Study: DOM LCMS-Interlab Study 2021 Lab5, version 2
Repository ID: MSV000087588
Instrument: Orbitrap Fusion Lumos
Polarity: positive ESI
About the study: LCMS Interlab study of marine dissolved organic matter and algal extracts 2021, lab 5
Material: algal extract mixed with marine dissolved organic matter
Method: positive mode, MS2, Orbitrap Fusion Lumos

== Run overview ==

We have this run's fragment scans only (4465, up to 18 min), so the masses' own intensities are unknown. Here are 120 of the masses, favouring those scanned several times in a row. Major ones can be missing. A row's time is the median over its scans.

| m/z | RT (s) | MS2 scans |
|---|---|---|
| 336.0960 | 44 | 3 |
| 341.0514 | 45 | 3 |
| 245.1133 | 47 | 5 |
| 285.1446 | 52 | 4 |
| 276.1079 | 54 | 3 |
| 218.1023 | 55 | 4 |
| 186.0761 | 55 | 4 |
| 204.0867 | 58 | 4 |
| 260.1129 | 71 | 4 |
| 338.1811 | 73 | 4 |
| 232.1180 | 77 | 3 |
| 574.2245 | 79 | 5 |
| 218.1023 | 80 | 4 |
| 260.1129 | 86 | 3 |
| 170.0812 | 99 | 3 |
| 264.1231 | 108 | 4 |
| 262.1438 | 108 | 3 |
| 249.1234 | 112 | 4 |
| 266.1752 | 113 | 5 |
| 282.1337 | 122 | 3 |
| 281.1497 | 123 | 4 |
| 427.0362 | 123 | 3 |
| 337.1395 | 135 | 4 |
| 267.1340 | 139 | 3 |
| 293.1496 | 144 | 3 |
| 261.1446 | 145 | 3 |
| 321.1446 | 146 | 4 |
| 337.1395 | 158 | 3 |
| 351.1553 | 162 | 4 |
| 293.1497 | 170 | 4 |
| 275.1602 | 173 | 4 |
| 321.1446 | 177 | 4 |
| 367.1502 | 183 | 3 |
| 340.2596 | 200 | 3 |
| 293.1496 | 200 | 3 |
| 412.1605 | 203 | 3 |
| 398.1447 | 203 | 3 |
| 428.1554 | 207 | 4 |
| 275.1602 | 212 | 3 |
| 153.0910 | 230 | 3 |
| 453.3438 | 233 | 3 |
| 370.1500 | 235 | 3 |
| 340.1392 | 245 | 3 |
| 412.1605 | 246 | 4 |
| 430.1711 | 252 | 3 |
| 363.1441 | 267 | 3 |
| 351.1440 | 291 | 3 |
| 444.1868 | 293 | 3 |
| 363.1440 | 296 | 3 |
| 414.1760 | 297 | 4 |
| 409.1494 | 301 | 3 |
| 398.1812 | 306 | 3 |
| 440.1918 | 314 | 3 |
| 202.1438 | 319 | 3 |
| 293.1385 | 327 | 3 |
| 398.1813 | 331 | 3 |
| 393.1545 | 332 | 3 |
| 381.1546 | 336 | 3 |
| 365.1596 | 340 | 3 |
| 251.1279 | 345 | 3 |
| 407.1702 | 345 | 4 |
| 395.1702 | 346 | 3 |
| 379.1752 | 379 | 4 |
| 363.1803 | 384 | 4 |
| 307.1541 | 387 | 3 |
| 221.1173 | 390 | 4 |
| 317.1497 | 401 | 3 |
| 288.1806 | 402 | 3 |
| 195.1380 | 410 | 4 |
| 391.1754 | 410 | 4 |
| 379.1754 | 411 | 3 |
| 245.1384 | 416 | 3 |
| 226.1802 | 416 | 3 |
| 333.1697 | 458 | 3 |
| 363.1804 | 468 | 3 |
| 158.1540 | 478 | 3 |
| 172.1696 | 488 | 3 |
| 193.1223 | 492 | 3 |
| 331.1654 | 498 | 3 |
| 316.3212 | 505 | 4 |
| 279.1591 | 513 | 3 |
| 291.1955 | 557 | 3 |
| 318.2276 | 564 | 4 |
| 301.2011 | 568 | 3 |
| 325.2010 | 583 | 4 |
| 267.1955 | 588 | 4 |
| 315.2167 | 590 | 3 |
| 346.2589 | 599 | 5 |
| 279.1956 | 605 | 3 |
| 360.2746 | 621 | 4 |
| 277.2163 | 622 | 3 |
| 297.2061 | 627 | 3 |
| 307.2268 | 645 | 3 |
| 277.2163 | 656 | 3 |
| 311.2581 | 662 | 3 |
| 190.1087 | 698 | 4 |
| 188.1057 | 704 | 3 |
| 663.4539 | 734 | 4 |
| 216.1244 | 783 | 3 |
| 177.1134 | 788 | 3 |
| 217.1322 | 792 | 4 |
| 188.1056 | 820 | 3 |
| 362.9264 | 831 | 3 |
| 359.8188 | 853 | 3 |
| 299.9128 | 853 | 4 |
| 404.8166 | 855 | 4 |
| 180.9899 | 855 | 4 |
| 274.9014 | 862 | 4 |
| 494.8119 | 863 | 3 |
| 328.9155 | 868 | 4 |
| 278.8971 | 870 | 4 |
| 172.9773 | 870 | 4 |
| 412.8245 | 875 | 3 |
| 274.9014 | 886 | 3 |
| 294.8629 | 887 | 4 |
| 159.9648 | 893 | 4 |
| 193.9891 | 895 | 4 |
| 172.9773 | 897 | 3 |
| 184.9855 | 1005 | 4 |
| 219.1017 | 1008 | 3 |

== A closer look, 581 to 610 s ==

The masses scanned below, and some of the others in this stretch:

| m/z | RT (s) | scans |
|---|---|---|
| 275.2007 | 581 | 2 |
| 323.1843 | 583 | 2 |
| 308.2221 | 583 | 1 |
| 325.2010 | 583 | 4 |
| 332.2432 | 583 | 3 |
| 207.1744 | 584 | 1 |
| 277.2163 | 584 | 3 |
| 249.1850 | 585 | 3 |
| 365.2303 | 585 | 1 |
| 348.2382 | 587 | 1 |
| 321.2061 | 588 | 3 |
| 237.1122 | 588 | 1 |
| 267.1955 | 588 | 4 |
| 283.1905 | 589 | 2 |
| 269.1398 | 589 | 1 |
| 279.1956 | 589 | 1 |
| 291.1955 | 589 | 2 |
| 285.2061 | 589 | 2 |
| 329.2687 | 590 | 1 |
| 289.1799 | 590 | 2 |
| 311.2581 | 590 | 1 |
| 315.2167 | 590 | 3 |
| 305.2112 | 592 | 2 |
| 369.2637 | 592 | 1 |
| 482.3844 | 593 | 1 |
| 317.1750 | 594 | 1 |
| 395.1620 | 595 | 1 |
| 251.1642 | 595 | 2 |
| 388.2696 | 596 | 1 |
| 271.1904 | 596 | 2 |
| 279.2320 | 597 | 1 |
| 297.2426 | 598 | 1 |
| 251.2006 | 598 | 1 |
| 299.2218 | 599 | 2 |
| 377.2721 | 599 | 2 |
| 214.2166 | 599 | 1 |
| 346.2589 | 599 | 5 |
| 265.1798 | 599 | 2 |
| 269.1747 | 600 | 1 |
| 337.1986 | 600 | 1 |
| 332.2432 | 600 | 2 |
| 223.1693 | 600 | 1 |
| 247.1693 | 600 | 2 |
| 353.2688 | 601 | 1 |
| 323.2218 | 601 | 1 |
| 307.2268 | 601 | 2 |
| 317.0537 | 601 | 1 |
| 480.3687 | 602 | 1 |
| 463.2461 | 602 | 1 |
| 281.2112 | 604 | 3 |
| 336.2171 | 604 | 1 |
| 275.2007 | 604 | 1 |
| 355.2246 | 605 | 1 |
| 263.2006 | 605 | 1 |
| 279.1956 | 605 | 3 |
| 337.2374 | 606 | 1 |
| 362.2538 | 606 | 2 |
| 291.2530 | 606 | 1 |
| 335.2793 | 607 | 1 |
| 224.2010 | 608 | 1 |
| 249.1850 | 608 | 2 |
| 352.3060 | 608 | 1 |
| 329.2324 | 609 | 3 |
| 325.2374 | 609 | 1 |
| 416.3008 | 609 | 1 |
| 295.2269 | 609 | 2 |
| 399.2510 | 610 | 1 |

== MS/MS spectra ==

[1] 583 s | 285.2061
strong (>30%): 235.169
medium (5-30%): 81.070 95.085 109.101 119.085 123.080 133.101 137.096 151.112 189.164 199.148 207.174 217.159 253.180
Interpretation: Ion C16H29O4+, likely [M+H]+ of C16H28O4; structure open. Confidence 0.86.
Assigned peaks: 81.070 C6H9+; 95.085 C7H11+; 109.101 C8H13+; 119.085 C9H11+; 123.080 C8H11O+; 133.101 C10H13+; 137.096 C9H13O+; 151.112 C10H15O+; 189.164 C14H21+; 199.148 C15H19+; 207.174 C14H23O+ (C2H6O3 lost); 217.159 C15H21O+; 235.169 C15H23O2+; 253.180 C15H25O3+ (CH4O lost)

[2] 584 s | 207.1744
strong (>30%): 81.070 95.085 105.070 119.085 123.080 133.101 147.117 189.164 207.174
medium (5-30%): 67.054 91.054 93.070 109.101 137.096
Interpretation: Composition C14H23O+; not identified further. Confidence 1.00.
Assigned peaks: 67.054 C5H7+; 81.070 C6H9+; 91.054 C7H7+; 93.070 C7H9+; 95.085 C7H11+; 105.070 C8H9+; 109.101 C8H13+ (C6H10O lost); 119.085 C9H11+ (C5H12O lost); 123.080 C8H11O+ (C6H12 lost); 133.101 C10H13+ (C4H10O lost); 137.096 C9H13O+ (C5H10 lost); 147.117 C11H15+ (C3H8O lost); 189.164 C14H21+ (H2O lost); 207.174 C14H23O+ (precursor)

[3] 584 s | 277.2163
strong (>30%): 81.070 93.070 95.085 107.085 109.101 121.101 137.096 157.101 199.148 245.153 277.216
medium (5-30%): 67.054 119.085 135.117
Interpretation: Composition C18H29O2+; not identified further. Confidence 1.00.
Assigned peaks: 67.054 C5H7+; 81.070 C6H9+; 93.070 C7H9+; 95.085 C7H11+; 107.085 C8H11+; 109.101 C8H13+; 119.085 C9H11+; 121.101 C9H13+; 135.117 C10H15+; 137.096 C9H13O+; 199.148 C15H19+; 277.216 C18H29O2+ (precursor)

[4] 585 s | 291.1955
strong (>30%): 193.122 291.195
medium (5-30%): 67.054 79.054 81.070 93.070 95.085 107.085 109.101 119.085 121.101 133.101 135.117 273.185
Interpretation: Composition C18H27O3+; not identified further. This scan alone may not settle the call. Confidence 0.98.
Assigned peaks: 67.054 C5H7+; 79.054 C6H7+; 81.070 C6H9+; 93.070 C7H9+; 95.085 C7H11+; 107.085 C8H11+; 109.101 C8H13+; 119.085 C9H11+; 121.101 C9H13+; 133.101 C10H13+; 135.117 C10H15+; 193.122 C12H17O2+ (C6H10O lost); 273.185 C18H25O2+ (H2O lost); 291.195 C18H27O3+ (precursor)

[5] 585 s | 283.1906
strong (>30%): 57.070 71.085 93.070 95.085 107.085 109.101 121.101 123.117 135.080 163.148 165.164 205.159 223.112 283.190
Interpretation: Ion C16H27O4+, likely [M+H]+ of C16H26O4; structure open. Confidence 0.81.
Assigned peaks: 57.070 C4H9+; 71.085 C5H11+; 93.070 C7H9+; 95.085 C7H11+; 107.085 C8H11+; 109.101 C8H13+; 121.101 C9H13+; 123.117 C9H15+; 135.080 C9H11O+; 163.148 C12H19+; 165.164 C12H21+; 205.159 C14H21O+ (C2H6O3 lost); 283.190 C16H27O4+ (precursor)

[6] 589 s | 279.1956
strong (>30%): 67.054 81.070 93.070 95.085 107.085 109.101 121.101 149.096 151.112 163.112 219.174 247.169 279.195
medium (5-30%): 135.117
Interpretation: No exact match. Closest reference: FA 18:3;O ([M+H]+ 295.2268), shifted by -16.0313 (-CH4). Formula C17H26O3, [M+H]+. Treat the relationship as a lead only.
Assigned peaks: 67.054 C5H7+; 81.070 C6H9+; 93.070 C7H9+; 95.085 C7H11+; 107.085 C8H11+; 109.101 C8H13+; 121.101 C9H13+; 135.117 C10H15+; 149.096 C10H13O+; 151.112 C10H15O+; 163.112 C11H15O+; 279.195 C17H27O3+ (precursor)

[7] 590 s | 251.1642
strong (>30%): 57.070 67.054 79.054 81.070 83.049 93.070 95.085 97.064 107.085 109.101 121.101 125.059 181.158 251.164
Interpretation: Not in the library, but it fragments like 4,4a-Dimethyl-6-prop-1-en-2-yl-1,3,4,5,6,7-hexahydronaphthalen-2-one (C=C(C)C1CC=C2CC(=O)CC(C)C2(C)C1) offset by +31.9898 = +O2. That gives C15H22O3 ([M+H]+). The formula is firmer than the structure.
Assigned peaks: 57.070 C4H9+; 67.054 C5H7+; 79.054 C6H7+; 81.070 C6H9+; 83.049 C5H7O+; 93.070 C7H9+; 95.085 C7H11+; 97.064 C6H9O+; 107.085 C8H11+; 109.101 C8H13+; 121.101 C9H13+; 125.059 C7H9O2+; 251.164 C15H23O3+ (precursor)

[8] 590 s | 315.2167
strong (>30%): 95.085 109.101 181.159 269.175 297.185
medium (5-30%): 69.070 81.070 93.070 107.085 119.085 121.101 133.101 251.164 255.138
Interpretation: Ion C17H31O5+, likely [M+H]+ of C17H30O5; structure open. This scan alone may not settle the call. Confidence 0.92.
Assigned peaks: 69.070 C5H9+; 81.070 C6H9+; 93.070 C7H9+; 95.085 C7H11+; 107.085 C8H11+; 109.101 C8H13+; 119.085 C9H11+; 121.101 C9H13+; 133.101 C10H13+; 181.159 C12H21O+; 251.164 C15H23O3+; 269.175 C15H25O4+ (C2H6O lost)

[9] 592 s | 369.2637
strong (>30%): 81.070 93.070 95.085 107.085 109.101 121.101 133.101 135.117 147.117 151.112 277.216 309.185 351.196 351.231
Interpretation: Composition C21H37O5+; not identified further. Confidence 0.99.
Assigned peaks: 81.070 C6H9+; 93.070 C7H9+; 95.085 C7H11+; 107.085 C8H11+; 109.101 C8H13+; 121.101 C9H13+; 133.101 C10H13+; 135.117 C10H15+; 147.117 C11H15+; 151.112 C10H15O+; 277.216 C18H29O2+ (C3H8O3 lost)

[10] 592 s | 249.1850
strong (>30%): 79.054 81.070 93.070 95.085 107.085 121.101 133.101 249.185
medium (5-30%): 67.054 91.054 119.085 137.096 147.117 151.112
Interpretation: Composition C16H25O2+; not identified further. Confidence 1.00.
Assigned peaks: 67.054 C5H7+; 79.054 C6H7+; 81.070 C6H9+; 91.054 C7H7+; 93.070 C7H9+; 95.085 C7H11+; 107.085 C8H11+; 119.085 C9H11+; 121.101 C9H13+; 133.101 C10H13+; 137.096 C9H13O+; 147.117 C11H15+; 151.112 C10H15O+ (C6H10O lost); 249.185 C16H25O2+ (precursor)

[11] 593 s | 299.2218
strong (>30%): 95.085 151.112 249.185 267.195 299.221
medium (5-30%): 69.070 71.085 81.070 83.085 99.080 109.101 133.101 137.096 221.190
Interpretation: Ion C17H31O4+, likely [M+H]+ of C17H30O4; structure open. Confidence 0.97.
Assigned peaks: 69.070 C5H9+; 71.085 C5H11+; 81.070 C6H9+; 83.085 C6H11+; 95.085 C7H11+; 99.080 C6H11O+; 109.101 C8H13+; 133.101 C10H13+; 137.096 C9H13O+; 151.112 C10H15O+; 221.190 C15H25O+ (C2H6O3 lost); 249.185 C16H25O2+; 267.195 C16H27O3+ (CH4O lost); 299.221 C17H31O4+ (precursor)

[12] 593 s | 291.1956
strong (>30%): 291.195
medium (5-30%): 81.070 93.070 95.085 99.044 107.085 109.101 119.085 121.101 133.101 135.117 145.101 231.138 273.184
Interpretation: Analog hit: FA 18:2;O3 | [M+H-2H2O]+ | delta -2.0157 | -H2. Ion formula C18H27O3+. The formula is firmer than the structure.
Assigned peaks: 81.070 C6H9+; 93.070 C7H9+; 95.085 C7H11+; 107.085 C8H11+; 109.101 C8H13+; 119.085 C9H11+; 121.101 C9H13+; 133.101 C10H13+; 135.117 C10H15+; 145.101 C11H13+; 273.184 C18H25O2+ (H2O lost); 291.195 C18H27O3+ (precursor)

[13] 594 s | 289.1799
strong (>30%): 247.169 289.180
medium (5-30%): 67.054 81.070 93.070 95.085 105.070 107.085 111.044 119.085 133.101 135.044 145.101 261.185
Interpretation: Composition C18H25O3+; not identified further. Confidence 1.00.
Assigned peaks: 67.054 C5H7+; 81.070 C6H9+; 93.070 C7H9+; 95.085 C7H11+; 105.070 C8H9+; 107.085 C8H11+; 111.044 C6H7O2+; 119.085 C9H11+; 133.101 C10H13+; 135.044 C8H7O2+; 145.101 C11H13+; 247.169 C16H23O2+ (C2H2O lost); 261.185 C17H25O2+ (CO lost); 289.180 C18H25O3+ (precursor)

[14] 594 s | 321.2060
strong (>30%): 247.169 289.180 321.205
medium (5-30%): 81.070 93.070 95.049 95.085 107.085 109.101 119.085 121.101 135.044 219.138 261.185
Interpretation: Composition C19H29O4+; not identified further. Confidence 1.00.
Assigned peaks: 81.070 C6H9+; 93.070 C7H9+; 95.049 C6H7O+; 95.085 C7H11+; 107.085 C8H11+; 109.101 C8H13+; 119.085 C9H11+; 121.101 C9H13+; 135.044 C8H7O2+; 219.138 C14H19O2+; 247.169 C16H23O2+ (C3H6O2 lost); 261.185 C17H25O2+ (C2H4O2 lost); 289.180 C18H25O3+ (CH4O lost); 321.205 C19H29O4+ (precursor)

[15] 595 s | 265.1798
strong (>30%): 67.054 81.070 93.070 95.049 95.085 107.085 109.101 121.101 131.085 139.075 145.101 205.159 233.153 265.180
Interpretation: Composition C16H25O3+; not identified further. Confidence 1.00.
Assigned peaks: 67.054 C5H7+; 81.070 C6H9+; 93.070 C7H9+; 95.049 C6H7O+; 95.085 C7H11+; 107.085 C8H11+; 109.101 C8H13+; 121.101 C9H13+; 131.085 C10H11+; 139.075 C8H11O2+; 145.101 C11H13+; 205.159 C14H21O+ (C2H4O2 lost); 233.153 C15H21O2+ (CH4O lost); 265.180 C16H25O3+ (precursor)

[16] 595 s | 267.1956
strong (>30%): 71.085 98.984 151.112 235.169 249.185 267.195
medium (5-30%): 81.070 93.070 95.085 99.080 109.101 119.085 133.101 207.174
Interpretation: This mass peaks at the same time as that of scan 1, and the two masses fit one molecule, C16H28O4, as [M+H]+ there and [M+H-H2O]+ here. So this ion is probably C16H27O3+.
Assigned peaks: 71.085 C5H11+; 81.070 C6H9+; 93.070 C7H9+; 95.085 C7H11+; 99.080 C6H11O+; 109.101 C8H13+; 119.085 C9H11+; 133.101 C10H13+; 151.112 C10H15O+; 207.174 C14H23O+ (C2H4O2 lost); 235.169 C15H23O2+ (CH4O lost); 249.185 C16H25O2+ (H2O lost); 267.195 C16H27O3+ (precursor)

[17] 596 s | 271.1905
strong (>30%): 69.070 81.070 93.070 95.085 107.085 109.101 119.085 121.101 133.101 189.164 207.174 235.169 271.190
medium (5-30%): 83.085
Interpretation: Composition C15H27O4+; not identified further. Confidence 1.00. Class: Fatty Acyls.
Assigned peaks: 69.070 C5H9+; 81.070 C6H9+; 83.085 C6H11+; 93.070 C7H9+; 95.085 C7H11+; 107.085 C8H11+; 109.101 C8H13+; 119.085 C9H11+; 121.101 C9H13+; 133.101 C10H13+; 189.164 C14H21+; 207.174 C14H23O+ (CH2O2 + H2O lost); 235.169 C15H23O2+ (2 H2O lost); 271.190 C15H27O4+ (precursor)

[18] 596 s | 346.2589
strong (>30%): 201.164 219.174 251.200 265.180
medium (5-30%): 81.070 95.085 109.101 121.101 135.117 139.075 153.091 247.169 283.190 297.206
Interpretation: Composition C18H36NO5+; not identified further. Confidence 1.00.
Assigned peaks: 81.070 C6H9+; 95.085 C7H11+; 109.101 C8H13+; 121.101 C9H13+; 135.117 C10H15+; 139.075 C8H11O2+; 153.091 C9H13O2+; 201.164 C15H21+; 219.174 C15H23O+; 247.169 C16H23O2+; 251.200 C16H27O2+; 265.180 C16H25O3+; 283.190 C16H27O4+; 297.206 C17H29O4+

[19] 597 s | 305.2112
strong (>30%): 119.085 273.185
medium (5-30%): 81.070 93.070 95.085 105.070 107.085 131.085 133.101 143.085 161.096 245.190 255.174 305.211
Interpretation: Composition C19H29O3+; not identified further. Confidence 1.00.
Assigned peaks: 81.070 C6H9+; 93.070 C7H9+; 95.085 C7H11+; 105.070 C8H9+; 107.085 C8H11+; 119.085 C9H11+; 131.085 C10H11+; 133.101 C10H13+; 143.085 C11H11+; 161.096 C11H13O+; 245.190 C17H25O+ (C2H4O2 lost); 255.174 C18H23O+; 273.185 C18H25O2+ (CH4O lost); 305.211 C19H29O3+ (precursor)

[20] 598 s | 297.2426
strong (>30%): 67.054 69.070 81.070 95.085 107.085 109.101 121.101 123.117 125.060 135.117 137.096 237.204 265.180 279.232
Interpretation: Composition C18H33O3+; not identified further. Confidence 1.00.
Candidates for C18H32O3 [M+H]+, with the chance of each: 4-(13-hydroxytridecyl)-2-methyl-2H-furan-5-one, CC1C=C(CCCCCCCCCCCCCO)C(=O)O1 0.04; 4-hydroxy-5-methyl-3-tridecylideneoxolan-2-one, CCCCCCCCCCCCC=C1C(=O)OC(C)C1O 0.04; other 0.92
Assigned peaks: 67.054 C5H7+; 69.070 C5H9+; 81.070 C6H9+; 95.085 C7H11+; 107.085 C8H11+; 109.101 C8H13+; 121.101 C9H13+; 123.117 C9H15+; 125.060 C7H9O2+; 135.117 C10H15+; 137.096 C9H13O+; 279.232 C18H31O2+ (H2O lost)

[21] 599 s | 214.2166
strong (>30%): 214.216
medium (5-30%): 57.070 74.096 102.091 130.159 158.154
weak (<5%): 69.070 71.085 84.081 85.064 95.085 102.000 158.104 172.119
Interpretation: Ion C13H28NO+, likely [M+H]+ of C13H27NO; structure open. Confidence 0.99.
Candidates for C13H27NO [M+H]+, with the chance of each: N,N-dibutylpentanamide, CCCCC(=O)N(CCCC)CCCC 0.17; other 0.83
Assigned peaks: 57.070 C4H9+; 69.070 C5H9+; 71.085 C5H11+; 74.096 C4H12N+; 84.081 C5H10N+; 85.064 C5H9O+; 95.085 C7H11+; 102.091 C5H12NO+; 130.159 C8H20N+ (C5H8O lost); 158.154 C9H20NO+ (C4H8 lost); 214.216 C13H28NO+ (precursor)

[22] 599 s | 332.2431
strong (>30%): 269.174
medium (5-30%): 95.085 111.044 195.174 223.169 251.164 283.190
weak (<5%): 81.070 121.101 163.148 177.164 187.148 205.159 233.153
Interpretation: Composition C17H34NO5+; not identified further. Confidence 1.00.
Assigned peaks: 95.085 C7H11+; 111.044 C6H7O2+; 177.164 C13H21+; 195.174 C13H23O+; 223.169 C14H23O2+; 251.164 C15H23O3+; 269.174 C15H25O4+; 283.190 C16H27O4+

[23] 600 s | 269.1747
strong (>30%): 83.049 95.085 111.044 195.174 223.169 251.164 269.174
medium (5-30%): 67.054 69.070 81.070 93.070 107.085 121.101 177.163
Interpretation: Composition C15H25O4+; not identified further. Confidence 0.99.
Assigned peaks: 67.054 C5H7+; 69.070 C5H9+; 81.070 C6H9+; 83.049 C5H7O+; 93.070 C7H9+; 95.085 C7H11+; 107.085 C8H11+; 111.044 C6H7O2+; 121.101 C9H13+; 177.163 C13H21+ (C2H4O4 lost); 195.174 C13H23O+ (C2H2O3 lost); 223.169 C14H23O2+ (CH2O2 lost); 251.164 C15H23O3+ (H2O lost); 269.174 C15H25O4+ (precursor)

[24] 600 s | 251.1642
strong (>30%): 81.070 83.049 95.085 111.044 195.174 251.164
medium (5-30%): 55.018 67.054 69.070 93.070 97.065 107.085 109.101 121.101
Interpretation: Composition C15H23O3+; not identified further. Confidence 1.00.
Assigned peaks: 55.018 C3H3O+; 67.054 C5H7+; 69.070 C5H9+; 81.070 C6H9+; 83.049 C5H7O+; 93.070 C7H9+; 95.085 C7H11+; 97.065 C6H9O+; 107.085 C8H11+; 109.101 C8H13+; 111.044 C6H7O2+; 121.101 C9H13+; 195.174 C13H23O+ (C2O2 lost); 251.164 C15H23O3+ (precursor)

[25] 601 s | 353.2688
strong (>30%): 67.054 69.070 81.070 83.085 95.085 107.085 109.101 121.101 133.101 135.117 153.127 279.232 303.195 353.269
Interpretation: Level 3: related to FA 18:2;O, with +C3H4O (+56.0262 Da). That gives C21H36O4 ([M+H]+). The formula is firmer than the structure.
Assigned peaks: 67.054 C5H7+; 69.070 C5H9+; 81.070 C6H9+; 83.085 C6H11+; 95.085 C7H11+; 107.085 C8H11+; 109.101 C8H13+; 121.101 C9H13+; 133.101 C10H13+; 135.117 C10H15+; 153.127 C10H17O+; 279.232 C18H31O2+ (C3H6O2 lost); 353.269 C21H37O4+ (precursor)

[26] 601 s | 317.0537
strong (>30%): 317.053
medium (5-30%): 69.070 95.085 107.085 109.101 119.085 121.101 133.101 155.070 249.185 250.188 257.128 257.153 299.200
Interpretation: Small ions: 155.070 C8H11O3+, 109.101 C8H13+, 107.085 C8H11+, 95.085 C7H11+, 69.070 C5H9+.

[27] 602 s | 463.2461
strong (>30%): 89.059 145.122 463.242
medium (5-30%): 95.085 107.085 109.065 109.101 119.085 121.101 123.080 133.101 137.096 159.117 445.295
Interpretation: Ion C24H40KO6+, likely [M+K]+ of C24H40O6; structure open. Confidence 0.87.
Assigned peaks: 95.085 C7H11+; 107.085 C8H11+; 109.065 C7H9O+; 109.101 C8H13+; 119.085 C9H11+; 121.101 C9H13+; 123.080 C8H11O+; 133.101 C10H13+; 137.096 C9H13O+; 145.122 C8H17O2+; 159.117 C12H15+; 463.242 C24H40KO6+ (precursor)

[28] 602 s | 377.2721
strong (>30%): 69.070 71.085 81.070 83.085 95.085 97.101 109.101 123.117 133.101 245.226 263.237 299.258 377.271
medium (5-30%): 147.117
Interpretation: Formula C20H40O4S ([M+H]+), rings plus double bonds: 1. No structure assigned.
Assigned peaks: 69.070 C5H9+; 71.085 C5H11+; 81.070 C6H9+; 83.085 C6H11+; 95.085 C7H11+; 97.101 C7H13+; 109.101 C8H13+; 123.117 C9H15+; 133.101 C10H13+; 147.117 C11H15+; 245.226 C18H29+; 263.237 C18H31O+; 299.258 C18H35O3+ (C2H6OS lost); 377.271 C20H41O4S+ (precursor)

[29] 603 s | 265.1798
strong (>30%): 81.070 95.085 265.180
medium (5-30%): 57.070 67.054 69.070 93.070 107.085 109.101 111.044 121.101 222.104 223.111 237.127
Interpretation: Composition C16H25O3+; not identified further. Confidence 0.99.
Assigned peaks: 57.070 C4H9+; 67.054 C5H7+; 69.070 C5H9+; 81.070 C6H9+; 93.070 C7H9+; 95.085 C7H11+; 107.085 C8H11+; 109.101 C8H13+; 111.044 C6H7O2+; 121.101 C9H13+; 265.180 C16H25O3+ (precursor)

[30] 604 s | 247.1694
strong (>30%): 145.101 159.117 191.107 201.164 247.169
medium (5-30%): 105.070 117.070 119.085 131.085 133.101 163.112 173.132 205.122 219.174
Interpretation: Composition C16H23O2+; not identified further. Confidence 1.00.
Assigned peaks: 105.070 C8H9+; 117.070 C9H9+; 119.085 C9H11+; 131.085 C10H11+; 133.101 C10H13+; 145.101 C11H13+; 159.117 C12H15+ (C4H8O2 lost); 163.112 C11H15O+ (C5H8O lost); 173.132 C13H17+ (C3H6O2 lost); 191.107 C12H15O2+ (C4H8 lost); 201.164 C15H21+ (CH2O2 lost); 205.122 C13H17O2+ (C3H6 lost); 219.174 C15H23O+ (CO lost); 247.169 C16H23O2+ (precursor)

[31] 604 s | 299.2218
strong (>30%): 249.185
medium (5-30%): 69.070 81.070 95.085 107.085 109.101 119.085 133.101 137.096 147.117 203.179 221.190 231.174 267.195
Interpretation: A weak lead: FA 16:2;O2 methyl ester, C17H30O4, [M+H]+. Confidence 0.54.
Assigned peaks: 69.070 C5H9+; 81.070 C6H9+; 95.085 C7H11+; 107.085 C8H11+; 109.101 C8H13+; 119.085 C9H11+; 133.101 C10H13+; 137.096 C9H13O+; 147.117 C11H15+; 203.179 C15H23+; 221.190 C15H25O+ (C2H6O3 lost); 231.174 C16H23O+; 249.185 C16H25O2+; 267.195 C16H27O3+ (CH4O lost)

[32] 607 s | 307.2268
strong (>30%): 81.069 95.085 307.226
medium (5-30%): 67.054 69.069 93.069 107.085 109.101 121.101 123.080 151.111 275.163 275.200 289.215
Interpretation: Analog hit: FA 18:3;O2 | [M+H-H2O]+ | delta +14.0157 | +CH2. That gives C19H31O3+. The link is tentative.
Assigned peaks: 67.054 C5H7+; 69.069 C5H9+; 81.069 C6H9+; 93.069 C7H9+; 95.085 C7H11+; 107.085 C8H11+; 109.101 C8H13+; 121.101 C9H13+; 123.080 C8H11O+; 151.111 C10H15O+; 275.200 C18H27O2+ (CH4O lost); 289.215 C19H29O2+ (H2O lost); 307.226 C19H31O3+ (precursor)

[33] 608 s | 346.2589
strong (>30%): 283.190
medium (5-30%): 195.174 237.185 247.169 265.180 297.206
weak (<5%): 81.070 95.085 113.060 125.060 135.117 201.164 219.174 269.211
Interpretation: Composition C18H36NO5+; not identified further. Confidence 1.00.
Assigned peaks: 195.174 C13H23O+; 237.185 C15H25O2+; 247.169 C16H23O2+; 265.180 C16H25O3+; 269.211 C16H29O3+ (C2H7NO2 lost); 283.190 C16H27O4+; 297.206 C17H29O4+

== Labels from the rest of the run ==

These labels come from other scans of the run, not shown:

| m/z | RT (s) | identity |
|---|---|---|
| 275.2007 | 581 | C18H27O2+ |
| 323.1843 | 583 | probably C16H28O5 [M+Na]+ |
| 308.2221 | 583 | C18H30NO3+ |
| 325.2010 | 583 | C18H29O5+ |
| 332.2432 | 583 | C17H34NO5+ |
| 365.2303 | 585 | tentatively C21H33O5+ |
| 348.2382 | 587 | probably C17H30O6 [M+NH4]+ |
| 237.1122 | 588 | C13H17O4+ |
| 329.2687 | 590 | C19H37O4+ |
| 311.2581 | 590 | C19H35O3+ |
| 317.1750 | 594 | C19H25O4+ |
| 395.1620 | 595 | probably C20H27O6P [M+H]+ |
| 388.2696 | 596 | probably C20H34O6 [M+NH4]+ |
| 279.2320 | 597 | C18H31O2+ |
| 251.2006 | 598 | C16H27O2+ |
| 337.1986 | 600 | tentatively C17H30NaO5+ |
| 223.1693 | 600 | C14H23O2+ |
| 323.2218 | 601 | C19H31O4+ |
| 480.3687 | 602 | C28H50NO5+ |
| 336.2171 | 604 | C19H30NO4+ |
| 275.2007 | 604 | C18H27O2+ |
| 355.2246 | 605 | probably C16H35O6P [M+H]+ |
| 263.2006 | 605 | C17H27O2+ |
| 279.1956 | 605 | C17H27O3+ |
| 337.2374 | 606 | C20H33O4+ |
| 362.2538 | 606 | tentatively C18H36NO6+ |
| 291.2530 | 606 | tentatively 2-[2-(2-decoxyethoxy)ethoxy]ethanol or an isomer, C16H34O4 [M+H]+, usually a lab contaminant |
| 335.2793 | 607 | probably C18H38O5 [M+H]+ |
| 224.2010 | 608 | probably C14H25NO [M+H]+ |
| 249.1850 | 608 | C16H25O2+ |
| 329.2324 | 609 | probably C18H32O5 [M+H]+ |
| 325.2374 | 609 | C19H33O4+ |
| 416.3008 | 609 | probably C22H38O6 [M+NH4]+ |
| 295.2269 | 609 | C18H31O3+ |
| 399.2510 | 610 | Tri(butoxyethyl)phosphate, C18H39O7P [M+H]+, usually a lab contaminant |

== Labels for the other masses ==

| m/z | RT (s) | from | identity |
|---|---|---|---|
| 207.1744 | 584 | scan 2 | C14H23O+ |
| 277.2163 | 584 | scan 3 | C18H29O2+ |
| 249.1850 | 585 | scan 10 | C16H25O2+ |
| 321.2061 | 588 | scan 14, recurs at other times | C19H29O4+ (perhaps background, or a peak's tail) |
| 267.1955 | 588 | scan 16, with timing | probably [M+H-H2O]+ of the molecule that gives 285.2061 (C16H28O4) |
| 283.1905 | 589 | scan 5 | probably C16H26O4 [M+H]+ |
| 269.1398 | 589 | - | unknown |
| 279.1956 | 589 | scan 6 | probably C17H26O3 [M+H]+ |
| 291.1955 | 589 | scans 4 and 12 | probably C18H27O3+, in a PEG-type series, so probably a contaminant |
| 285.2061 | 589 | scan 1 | probably C16H28O4 [M+H]+ |
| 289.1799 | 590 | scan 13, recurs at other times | C18H25O3+ (perhaps background, or a peak's tail) |
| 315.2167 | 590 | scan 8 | probably C17H30O5 [M+H]+ |
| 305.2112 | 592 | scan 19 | C19H29O3+ |
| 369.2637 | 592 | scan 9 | C21H37O5+ |
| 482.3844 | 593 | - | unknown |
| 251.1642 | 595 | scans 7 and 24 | probably C15H22O3 [M+H]+ |
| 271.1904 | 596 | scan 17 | C15H27O4+ |
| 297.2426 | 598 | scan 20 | C18H33O3+ |
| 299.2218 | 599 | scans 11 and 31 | tentatively FA 16:2;O2 methyl ester, C17H30O4 [M+H]+ |
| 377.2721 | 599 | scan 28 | probably C20H40O4S [M+H]+ |
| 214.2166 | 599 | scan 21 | probably C13H27NO [M+H]+ |
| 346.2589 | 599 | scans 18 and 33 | C18H36NO5+ |
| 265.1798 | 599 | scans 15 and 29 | C16H25O3+ |
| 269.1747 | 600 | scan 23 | C15H25O4+ |
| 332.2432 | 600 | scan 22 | C17H34NO5+ |
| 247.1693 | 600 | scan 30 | C16H23O2+, in a PEG-type series, so probably a contaminant |
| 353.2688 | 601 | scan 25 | probably C21H36O4 [M+H]+ |
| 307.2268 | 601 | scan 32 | C19H31O3+ |
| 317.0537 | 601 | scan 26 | unknown |
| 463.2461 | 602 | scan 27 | probably C24H40O6 [M+K]+ |
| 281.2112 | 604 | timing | probably [M+H-H2O]+ of the molecule that gives 299.2218 (tentatively FA 16:2;O2 methyl ester) |
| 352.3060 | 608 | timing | probably [M+NH4]+ of the molecule that gives 335.2793 (C18H38O5) |

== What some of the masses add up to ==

- At 589 s, 2 masses probably come from one molecule, C16H28O4: 285.2061 [M+H]+ and 267.1955 [M+H-H2O]+.
- At 599 s, 2 masses probably come from one molecule, tentatively FA 16:2;O2 methyl ester (C17H30O4): 299.2218 [M+H]+ and 281.2112 [M+H-H2O]+.
- At 607 s, 2 masses probably come from one molecule, C18H38O5: 335.2793 [M+H]+ and 352.3060 [M+NH4]+.